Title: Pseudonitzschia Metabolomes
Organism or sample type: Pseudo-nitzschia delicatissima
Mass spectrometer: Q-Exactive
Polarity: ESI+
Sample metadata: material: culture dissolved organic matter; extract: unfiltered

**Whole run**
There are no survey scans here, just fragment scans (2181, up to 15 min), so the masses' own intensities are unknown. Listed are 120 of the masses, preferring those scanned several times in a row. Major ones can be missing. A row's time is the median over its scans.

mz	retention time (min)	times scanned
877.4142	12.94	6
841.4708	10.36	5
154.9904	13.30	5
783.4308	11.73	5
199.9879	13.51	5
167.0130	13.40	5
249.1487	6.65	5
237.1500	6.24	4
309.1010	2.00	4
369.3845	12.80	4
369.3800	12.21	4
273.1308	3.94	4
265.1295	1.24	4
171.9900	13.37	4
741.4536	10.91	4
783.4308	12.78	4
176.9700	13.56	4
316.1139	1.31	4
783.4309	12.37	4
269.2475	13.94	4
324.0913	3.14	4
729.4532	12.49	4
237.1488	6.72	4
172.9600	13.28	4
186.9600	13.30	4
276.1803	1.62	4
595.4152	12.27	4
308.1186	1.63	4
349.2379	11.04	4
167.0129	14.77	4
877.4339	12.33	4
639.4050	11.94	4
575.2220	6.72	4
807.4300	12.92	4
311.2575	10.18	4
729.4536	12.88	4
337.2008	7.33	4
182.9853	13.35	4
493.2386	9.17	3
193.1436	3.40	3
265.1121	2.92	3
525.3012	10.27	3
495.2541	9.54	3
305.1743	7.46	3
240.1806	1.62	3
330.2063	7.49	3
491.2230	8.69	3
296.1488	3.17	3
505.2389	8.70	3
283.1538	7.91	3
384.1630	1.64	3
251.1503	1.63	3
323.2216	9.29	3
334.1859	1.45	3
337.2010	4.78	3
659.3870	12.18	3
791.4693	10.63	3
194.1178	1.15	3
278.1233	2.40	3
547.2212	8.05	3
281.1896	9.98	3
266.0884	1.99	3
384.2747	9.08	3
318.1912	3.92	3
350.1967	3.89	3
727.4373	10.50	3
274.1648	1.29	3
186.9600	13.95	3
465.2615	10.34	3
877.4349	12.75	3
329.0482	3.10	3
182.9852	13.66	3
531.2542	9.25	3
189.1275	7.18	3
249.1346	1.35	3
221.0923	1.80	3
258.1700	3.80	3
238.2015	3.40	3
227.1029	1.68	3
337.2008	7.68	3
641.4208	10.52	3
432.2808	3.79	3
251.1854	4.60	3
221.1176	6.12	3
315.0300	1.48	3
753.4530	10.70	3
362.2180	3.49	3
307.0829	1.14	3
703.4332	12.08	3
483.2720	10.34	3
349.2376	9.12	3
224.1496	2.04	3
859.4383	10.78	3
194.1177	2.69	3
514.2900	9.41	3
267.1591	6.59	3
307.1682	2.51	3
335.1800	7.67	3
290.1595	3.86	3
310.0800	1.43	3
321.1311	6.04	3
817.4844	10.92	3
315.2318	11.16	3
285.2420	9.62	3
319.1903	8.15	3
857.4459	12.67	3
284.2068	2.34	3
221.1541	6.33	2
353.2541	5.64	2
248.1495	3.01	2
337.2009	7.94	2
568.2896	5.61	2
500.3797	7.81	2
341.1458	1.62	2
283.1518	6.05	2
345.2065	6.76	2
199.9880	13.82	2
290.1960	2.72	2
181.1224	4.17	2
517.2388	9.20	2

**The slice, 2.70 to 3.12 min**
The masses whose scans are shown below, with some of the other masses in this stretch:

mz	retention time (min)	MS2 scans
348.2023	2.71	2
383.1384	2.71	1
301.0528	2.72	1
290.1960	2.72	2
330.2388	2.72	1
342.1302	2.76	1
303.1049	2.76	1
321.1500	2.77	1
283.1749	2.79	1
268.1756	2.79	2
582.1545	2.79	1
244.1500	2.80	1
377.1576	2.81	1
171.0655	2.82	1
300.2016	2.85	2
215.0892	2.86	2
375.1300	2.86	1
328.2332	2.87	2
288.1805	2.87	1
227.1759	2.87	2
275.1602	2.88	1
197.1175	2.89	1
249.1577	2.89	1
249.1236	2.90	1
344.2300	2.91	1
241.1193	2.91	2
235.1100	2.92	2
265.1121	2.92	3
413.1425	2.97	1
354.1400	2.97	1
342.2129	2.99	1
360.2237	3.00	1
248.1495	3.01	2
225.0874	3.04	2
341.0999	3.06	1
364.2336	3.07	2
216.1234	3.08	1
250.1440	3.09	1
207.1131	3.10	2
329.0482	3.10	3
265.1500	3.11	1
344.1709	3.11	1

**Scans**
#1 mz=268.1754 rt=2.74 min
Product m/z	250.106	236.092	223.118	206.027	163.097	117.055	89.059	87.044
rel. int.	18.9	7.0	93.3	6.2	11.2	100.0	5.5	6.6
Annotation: Likely formula C11H22O6 ([M+NH4]+, ion C11H26NO6+). Confidence 0.94.
Peak assignments:
87.044: C4H7O2+
89.059: C4H9O2+
117.055: C5H9O3+
163.097: C7H15O4+
223.118: C9H19O6+
Chance of each structure for C11H22O6 [M+NH4]+:
0.11 methyl 2-[2-[2-(2-ethoxyethoxy)ethoxy]ethoxy]acetate, CCOCCOCCOCCOCC(=O)OC
0.89 none of these

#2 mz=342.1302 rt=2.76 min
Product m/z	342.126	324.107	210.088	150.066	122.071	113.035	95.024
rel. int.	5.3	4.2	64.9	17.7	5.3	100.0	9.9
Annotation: Tentative composition C14H20N3O7+. Confidence 0.81.
Peak assignments:
95.024: C4H3N2O+
113.035: C4H5N2O2+
122.071: C6H8N3+
150.066: C7H8N3O+
210.088: C9H12N3O3+

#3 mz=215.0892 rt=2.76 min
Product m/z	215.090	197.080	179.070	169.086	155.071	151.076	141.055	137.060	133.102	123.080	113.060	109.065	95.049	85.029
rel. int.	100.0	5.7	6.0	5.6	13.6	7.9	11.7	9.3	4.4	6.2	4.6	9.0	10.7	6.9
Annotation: Tentative composition C8H16NaO5+. This spectrum alone may not be enough to confirm it. Confidence 0.73.
Peak assignments:
85.029: C4H5O2+
95.049: C6H7O+
109.065: C7H9O+
113.060: C6H9O2+
123.080: C8H11O+
137.060: C8H9O2+
141.055: C7H9O3+
155.071: C8H11O3+
215.090: C8H16NaO5+ (precursor)

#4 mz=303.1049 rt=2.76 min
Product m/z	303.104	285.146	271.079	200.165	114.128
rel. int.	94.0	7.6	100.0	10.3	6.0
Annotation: Tentative composition C11H20NaO8+. Confidence 0.58.
Peak assignments:
271.079: C10H16NaO7+
303.104: C11H20NaO8+ (precursor)

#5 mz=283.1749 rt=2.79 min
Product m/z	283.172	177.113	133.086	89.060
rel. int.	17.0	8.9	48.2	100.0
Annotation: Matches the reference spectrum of Hexaethylene glycol. Formula C12H26O7, ion [M+H]+, structure OCCOCCOCCOCCOCCOCCO. A positional isomer or stereoisomer could give the same spectrum.
Peak assignments:
89.060: C4H9O2+
133.086: C6H13O3+
177.113: C8H17O4+
283.172: C12H27O7+ (precursor)

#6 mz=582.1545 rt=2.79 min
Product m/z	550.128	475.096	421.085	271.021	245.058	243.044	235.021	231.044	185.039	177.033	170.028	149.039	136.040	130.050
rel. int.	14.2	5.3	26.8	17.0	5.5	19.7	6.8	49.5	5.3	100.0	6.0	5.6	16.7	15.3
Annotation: Ranked ion formulas (unconfirmed): C28H28N3O9S+, score 0.22. Neutral losses: CH4O to 550.128. By mass alone: 130.050 C5H8NO3+.

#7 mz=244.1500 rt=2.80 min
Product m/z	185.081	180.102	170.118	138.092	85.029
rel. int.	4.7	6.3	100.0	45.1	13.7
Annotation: By mass alone: 138.092 C8H12NO+.

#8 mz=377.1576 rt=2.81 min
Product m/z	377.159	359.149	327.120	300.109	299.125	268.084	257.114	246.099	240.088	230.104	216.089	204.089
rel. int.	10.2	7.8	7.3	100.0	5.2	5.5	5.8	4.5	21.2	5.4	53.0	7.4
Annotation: No annotation.

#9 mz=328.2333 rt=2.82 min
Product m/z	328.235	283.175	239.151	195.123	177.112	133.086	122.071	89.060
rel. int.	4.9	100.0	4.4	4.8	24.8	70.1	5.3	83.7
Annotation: [M+NH4]+ of C14H30O7; best candidate, uncertain: CCOCCOCCOCCOCCOCCOCCO. Confidence 0.63. Class: Organooxygen compounds.
Peak assignments:
89.060: C4H9O2+
133.086: C6H13O3+
177.112: C8H17O4+
195.123: C8H19O5+
283.175: C12H27O7+
328.235: C14H34NO7+ (precursor)
Chance of each structure for C14H30O7 [M+NH4]+:
0.63 CCOCCOCCOCCOCCOCCOCCO
0.37 none of these

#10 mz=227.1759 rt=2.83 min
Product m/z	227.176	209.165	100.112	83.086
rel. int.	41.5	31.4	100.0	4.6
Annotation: The ion is C12H23N2O2+. Confidence 1.00.
Peak assignments:
83.086: C6H11+
100.112: C6H14N+
209.165: C12H21N2O+
227.176: C12H23N2O2+ (precursor)

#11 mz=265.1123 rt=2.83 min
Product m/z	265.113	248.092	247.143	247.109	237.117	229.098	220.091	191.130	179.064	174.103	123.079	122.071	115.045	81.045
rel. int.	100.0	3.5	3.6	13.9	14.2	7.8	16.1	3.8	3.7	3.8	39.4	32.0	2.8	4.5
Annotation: The ion is C12H17N4OS+. Confidence 0.93.
Peak assignments:
81.045: C4H5N2+
122.071: C6H8N3+
123.079: C6H9N3+•
174.103: C10H12N3+
179.064: C9H11N2S+
191.130: C10H15N4+
220.091: C11H14N3S+
237.117: C11H17N4S+
265.113: C12H17N4OS+ (precursor)

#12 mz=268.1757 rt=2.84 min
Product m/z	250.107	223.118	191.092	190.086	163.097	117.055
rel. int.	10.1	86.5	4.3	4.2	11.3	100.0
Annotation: Likely formula C11H22O6 ([M+NH4]+, ion C11H26NO6+). Confidence 0.96.
Peak assignments:
117.055: C5H9O3+
163.097: C7H15O4+
191.092: C8H15O5+
223.118: C9H19O6+
Chance of each structure for C11H22O6 [M+NH4]+:
0.11 methyl 2-[2-[2-(2-ethoxyethoxy)ethoxy]ethoxy]acetate, CCOCCOCCOCCOCC(=O)OC
0.89 none of these

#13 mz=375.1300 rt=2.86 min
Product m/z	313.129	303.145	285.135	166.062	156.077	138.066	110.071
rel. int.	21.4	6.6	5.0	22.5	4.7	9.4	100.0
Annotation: Likely formula C17H18N4O6 ([M+H]+, ion C17H19N4O6+). Confidence 0.97.
Peak assignments:
110.071: C5H8N3+
138.066: C6H8N3O+
156.077: C6H10N3O2+
166.062: C7H8N3O2+
285.135: C15H17N4O2+
303.145: C15H19N4O3+
313.129: C16H17N4O3+
Chance of each structure for C17H18N4O6 [M+H]+:
0.11 O=C(O)C(=O)NC(Cc1cnc[nH]1)C(=O)NC(Cc1ccccc1)C(=O)O (in silico)
0.89 none of these

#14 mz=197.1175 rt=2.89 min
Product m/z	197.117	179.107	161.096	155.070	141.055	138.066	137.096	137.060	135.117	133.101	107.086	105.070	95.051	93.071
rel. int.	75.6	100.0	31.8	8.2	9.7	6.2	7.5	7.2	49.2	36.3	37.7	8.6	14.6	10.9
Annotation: [M+H]+, C11H16O3, CC1(C)CC(O)CC2(C)OC(=O)C=C12, Loliolide [level 2].
Peak assignments:
105.070: C8H9+
107.086: C8H11+
133.101: C10H13+
135.117: C10H15+
137.060: C8H9O2+
137.096: C9H13O+
161.096: C11H13O+
179.107: C11H15O2+
197.117: C11H17O3+ (precursor)

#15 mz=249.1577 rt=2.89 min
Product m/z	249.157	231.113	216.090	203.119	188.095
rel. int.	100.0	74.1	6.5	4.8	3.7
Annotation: The ion is C12H22N2NaO2+. Another ion of the same compound would help confirm this.

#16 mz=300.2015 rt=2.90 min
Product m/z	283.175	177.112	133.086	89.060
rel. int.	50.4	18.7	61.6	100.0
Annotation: Comes out with scan 5, and together they fit one molecule, C12H26O7, as [M+H]+ there and [M+NH4]+ here. Hexaethylene glycol, OCCOCCOCCOCCOCCOCCO; C12H26O7, [M+NH4]+. No standard was run. Confidence 0.95.
Peak assignments:
89.060: C4H9O2+
133.086: C6H13O3+
283.175: C12H27O7+
Chance of each structure for C12H26O7 [M+NH4]+:
0.95 Hexaethylene glycol, OCCOCCOCCOCCOCCOCCO
0.05 none of these

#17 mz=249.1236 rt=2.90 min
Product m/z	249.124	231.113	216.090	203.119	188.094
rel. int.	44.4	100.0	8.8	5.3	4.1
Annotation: Likely formula C13H16N2O3 ([M+H]+, ion C13H17N2O3+). Confidence 0.90.
Peak assignments:
203.119: C12H15N2O+
231.113: C13H15N2O2+
249.124: C13H17N2O3+ (precursor)
Chance of each structure for C13H16N2O3 [M+H]+:
0.05 Cc1c(N)c(O)c2c(C)c3n(c2c1O)CCC3O
0.05 Cc1c(CO)c2c(n1C)C(=O)C=C(N(C)C)C2=O
0.03 CC1=C(N2CC2)C(=O)C(CCO)=C(N2CC2)C1=O
0.87 none of these

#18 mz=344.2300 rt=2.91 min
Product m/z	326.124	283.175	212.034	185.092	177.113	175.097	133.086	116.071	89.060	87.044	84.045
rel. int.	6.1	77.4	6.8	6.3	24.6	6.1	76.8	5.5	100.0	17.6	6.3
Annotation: By mass alone: 133.086 C6H13O3+, 116.071 C5H10NO2+, 89.060 C4H9O2+, 87.044 C4H7O2+, 84.045 C4H6NO+. Often a marker: 133.086 (polyethylene glycol unit), 89.060 (polyethylene glycol unit); isomers are possible.

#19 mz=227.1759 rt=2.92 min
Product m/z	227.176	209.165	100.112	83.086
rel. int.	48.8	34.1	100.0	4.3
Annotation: The ion is C12H23N2O2+. Confidence 1.00.
Peak assignments:
83.086: C6H11+
100.112: C6H14N+
209.165: C12H21N2O+
227.176: C12H23N2O2+ (precursor)

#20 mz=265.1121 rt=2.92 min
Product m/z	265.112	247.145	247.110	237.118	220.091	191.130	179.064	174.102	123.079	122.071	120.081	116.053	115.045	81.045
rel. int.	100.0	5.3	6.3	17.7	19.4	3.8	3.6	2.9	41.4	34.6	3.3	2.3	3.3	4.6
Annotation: The ion is C12H17N4OS+. Confidence 0.93.
Peak assignments:
81.045: C4H5N2+
116.053: C5H10NS+
120.081: C8H10N+
122.071: C6H8N3+
123.079: C6H9N3+•
174.102: C10H12N3+
179.064: C9H11N2S+
220.091: C11H14N3S+
237.118: C11H17N4S+
265.112: C12H17N4OS+ (precursor)

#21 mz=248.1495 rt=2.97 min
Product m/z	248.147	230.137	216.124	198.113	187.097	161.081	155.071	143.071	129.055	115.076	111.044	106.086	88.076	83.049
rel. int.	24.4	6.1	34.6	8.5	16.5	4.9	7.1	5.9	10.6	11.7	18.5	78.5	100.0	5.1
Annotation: Likely formula C11H21NO5 ([M+H]+, ion C11H22NO5+). Confidence 1.00.
Peak assignments:
83.049: C5H7O+
88.076: C4H10NO+
106.086: C4H12NO2+
111.044: C6H7O2+
115.076: C6H11O2+
129.055: C6H9O3+
143.071: C7H11O3+
155.071: C8H11O3+
161.081: C7H13O4+
187.097: C9H15O4+
198.113: C10H16NO3+
216.124: C10H18NO4+
248.147: C11H22NO5+ (precursor)
Chance of each structure for C11H21NO5 [M+H]+:
0.08 7-[bis(2-hydroxyethyl)amino]-7-oxoheptanoic acid, O=C(O)CCCCCC(=O)N(CCO)CCO
0.06 O=C(O)CCCCCC(=O)OCCNCCO (in silico)
0.86 none of these

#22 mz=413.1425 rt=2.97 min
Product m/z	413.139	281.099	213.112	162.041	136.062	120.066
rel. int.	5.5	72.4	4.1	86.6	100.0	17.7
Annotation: Putatively N6-Threonylcarbamoyladenosine (C15H20N6O8, [M+H]+): CC(O)C(NC(=O)Nc1ncnc2c1ncn2C1OC(CO)C(O)C1O)C(=O)O.
Peak assignments:
120.066: C4H10NO3+
136.062: C5H6N5+ protonated adenine
162.041: C6H4N5O+
281.099: C10H13N6O4+
413.139: C15H21N6O8+ (precursor)

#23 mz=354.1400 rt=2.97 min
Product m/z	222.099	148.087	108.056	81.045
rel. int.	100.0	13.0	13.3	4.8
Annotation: By mass alone: 148.087 C8H10N3+, 108.056 C5H6N3+.

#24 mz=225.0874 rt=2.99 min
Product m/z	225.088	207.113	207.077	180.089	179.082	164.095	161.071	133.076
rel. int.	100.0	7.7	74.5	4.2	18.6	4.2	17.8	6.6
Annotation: Likely formula C10H12N2O4 ([M+H]+, ion C10H13N2O4+). Confidence 0.91.
Peak assignments:
133.076: C8H9N2+
161.071: C9H9N2O+
179.082: C9H11N2O2+
207.077: C10H11N2O3+
225.088: C10H13N2O4+ (precursor)
Chance of each structure for C10H12N2O4 [M+H]+:
0.23 3-[5-(2-carboxyethyl)pyrazin-2-yl]propanoic acid, O=C(O)CCc1cnc(CCC(=O)O)cn1
0.77 none of these

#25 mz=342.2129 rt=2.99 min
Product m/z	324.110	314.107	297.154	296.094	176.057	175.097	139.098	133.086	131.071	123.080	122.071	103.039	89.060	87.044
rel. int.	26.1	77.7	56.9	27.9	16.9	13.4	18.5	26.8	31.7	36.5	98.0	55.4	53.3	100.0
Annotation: Likely formula C14H28O8 ([M+NH4]+, ion C14H32NO8+). A better scan would help confirm this. Confidence 0.86.
Peak assignments:
87.044: C4H7O2+
89.060: C4H9O2+
103.039: C4H7O3+
131.071: C6H11O3+
133.086: C6H13O3+
175.097: C8H15O4+
297.154: C12H25O8+
Chance of each structure for C14H28O8 [M+NH4]+:
0.12 CCOC(=O)COCCOCCOCCOCCOCCO
0.09 formylmethyl hexaethylene glycol, O=CCOCCOCCOCCOCCOCCOCCO
0.79 none of these

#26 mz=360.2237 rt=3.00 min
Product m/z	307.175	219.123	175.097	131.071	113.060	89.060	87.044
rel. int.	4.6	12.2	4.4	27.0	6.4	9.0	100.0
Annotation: By mass alone: 131.071 C6H11O3+, 113.060 C6H9O2+, 89.060 C4H9O2+, 87.044 C4H7O2+.

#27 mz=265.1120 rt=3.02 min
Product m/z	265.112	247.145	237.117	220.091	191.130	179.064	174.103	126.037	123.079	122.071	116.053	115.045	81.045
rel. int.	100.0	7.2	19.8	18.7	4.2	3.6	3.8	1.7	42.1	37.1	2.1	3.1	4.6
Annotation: The ion is C12H17N4OS+. Confidence 0.93.
Peak assignments:
81.045: C4H5N2+
116.053: C5H10NS+
122.071: C6H8N3+
123.079: C6H9N3+•
126.037: C6H8NS+
174.103: C10H12N3+
179.064: C9H11N2S+
191.130: C10H15N4+
220.091: C11H14N3S+
237.117: C11H17N4S+
265.112: C12H17N4OS+ (precursor)

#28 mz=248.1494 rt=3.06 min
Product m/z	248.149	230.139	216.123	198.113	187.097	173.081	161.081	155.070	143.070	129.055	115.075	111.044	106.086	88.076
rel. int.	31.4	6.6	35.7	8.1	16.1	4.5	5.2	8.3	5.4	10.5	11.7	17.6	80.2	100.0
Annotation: Likely formula C11H21NO5 ([M+H]+, ion C11H22NO5+). Confidence 1.00.
Peak assignments:
88.076: C4H10NO+
106.086: C4H12NO2+
111.044: C6H7O2+
115.075: C6H11O2+
129.055: C6H9O3+
143.070: C7H11O3+
155.070: C8H11O3+
161.081: C7H13O4+
173.081: C8H13O4+
187.097: C9H15O4+
198.113: C10H16NO3+
216.123: C10H18NO4+
230.139: C11H20NO4+
248.149: C11H22NO5+ (precursor)
Chance of each structure for C11H21NO5 [M+H]+:
0.08 7-[bis(2-hydroxyethyl)amino]-7-oxoheptanoic acid, O=C(O)CCCCCC(=O)N(CCO)CCO
0.06 O=C(O)CCCCCC(=O)OCCNCCO (in silico)
0.86 none of these

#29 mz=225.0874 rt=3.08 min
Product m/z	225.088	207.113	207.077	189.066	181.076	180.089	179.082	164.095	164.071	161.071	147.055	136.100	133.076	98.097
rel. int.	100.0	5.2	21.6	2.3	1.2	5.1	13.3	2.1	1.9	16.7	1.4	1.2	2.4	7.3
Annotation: Likely formula C10H12N2O4 ([M+H]+, ion C10H13N2O4+). Confidence 0.91.
Peak assignments:
133.076: C8H9N2+
147.055: C8H7N2O+
161.071: C9H9N2O+
164.071: C9H10NO2+
179.082: C9H11N2O2+
180.089: C9H12N2O2+•
189.066: C10H9N2O2+
207.077: C10H11N2O3+
225.088: C10H13N2O4+ (precursor)
Chance of each structure for C10H12N2O4 [M+H]+:
0.23 3-[5-(2-carboxyethyl)pyrazin-2-yl]propanoic acid, O=C(O)CCc1cnc(CCC(=O)O)cn1
0.77 none of these

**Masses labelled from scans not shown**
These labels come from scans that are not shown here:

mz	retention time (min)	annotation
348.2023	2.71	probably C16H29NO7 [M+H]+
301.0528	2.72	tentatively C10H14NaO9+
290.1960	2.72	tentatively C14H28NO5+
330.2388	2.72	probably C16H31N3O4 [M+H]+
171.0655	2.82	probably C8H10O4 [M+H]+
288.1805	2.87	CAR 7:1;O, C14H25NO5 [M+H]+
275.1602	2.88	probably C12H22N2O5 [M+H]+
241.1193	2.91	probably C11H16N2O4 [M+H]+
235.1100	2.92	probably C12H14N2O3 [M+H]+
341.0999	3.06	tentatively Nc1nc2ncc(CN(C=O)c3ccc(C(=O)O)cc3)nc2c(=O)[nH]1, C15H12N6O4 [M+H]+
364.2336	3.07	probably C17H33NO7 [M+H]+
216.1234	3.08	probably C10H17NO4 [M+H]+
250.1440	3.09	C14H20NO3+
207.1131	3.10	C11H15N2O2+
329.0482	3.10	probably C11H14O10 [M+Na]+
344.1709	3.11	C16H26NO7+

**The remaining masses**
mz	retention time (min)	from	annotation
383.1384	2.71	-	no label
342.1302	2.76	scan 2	tentatively C14H20N3O7+
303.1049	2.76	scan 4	tentatively C11H20NaO8+
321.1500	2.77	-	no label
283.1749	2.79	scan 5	putatively Hexaethylene glycol, C12H26O7 [M+H]+, usually a lab contaminant
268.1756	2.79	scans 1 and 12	probably C11H22O6 [M+NH4]+
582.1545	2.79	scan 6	no label
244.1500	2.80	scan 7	no label
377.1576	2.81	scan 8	no label
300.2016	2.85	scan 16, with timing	probably [M+NH4]+ of the molecule that gives 283.1749 (putatively Hexaethylene glycol), usually a lab contaminant
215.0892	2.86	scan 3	tentatively C8H16NaO5+
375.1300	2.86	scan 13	probably C17H18N4O6 [M+H]+
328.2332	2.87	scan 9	tentatively CCOCCOCCOCCOCCOCCOCCO, C14H30O7 [M+NH4]+, usually a lab contaminant
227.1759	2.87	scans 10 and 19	C12H23N2O2+
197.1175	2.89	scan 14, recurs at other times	putatively Loliolide, C11H16O3 [M+H]+ (perhaps background, or a peak's tail)
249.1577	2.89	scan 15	probably C12H22N2NaO2+
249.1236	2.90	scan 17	probably C13H16N2O3 [M+H]+
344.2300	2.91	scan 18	no label
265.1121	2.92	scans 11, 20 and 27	C12H17N4OS+
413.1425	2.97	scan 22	putatively N6-Threonylcarbamoyladenosine, C15H20N6O8 [M+H]+
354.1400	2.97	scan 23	no label
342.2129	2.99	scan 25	probably C14H28O8 [M+NH4]+
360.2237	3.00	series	likely an ethoxylated polymer, one of a series with steps of C2H4O
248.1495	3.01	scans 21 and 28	probably C11H21NO5 [M+H]+
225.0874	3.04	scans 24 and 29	probably C10H12N2O4 [M+H]+
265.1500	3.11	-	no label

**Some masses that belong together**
- At 2.79 min, 2 masses probably come from one molecule, putatively Hexaethylene glycol (C12H26O7), usually a lab contaminant: 283.1749 [M+H]+ and 300.2016 [M+NH4]+.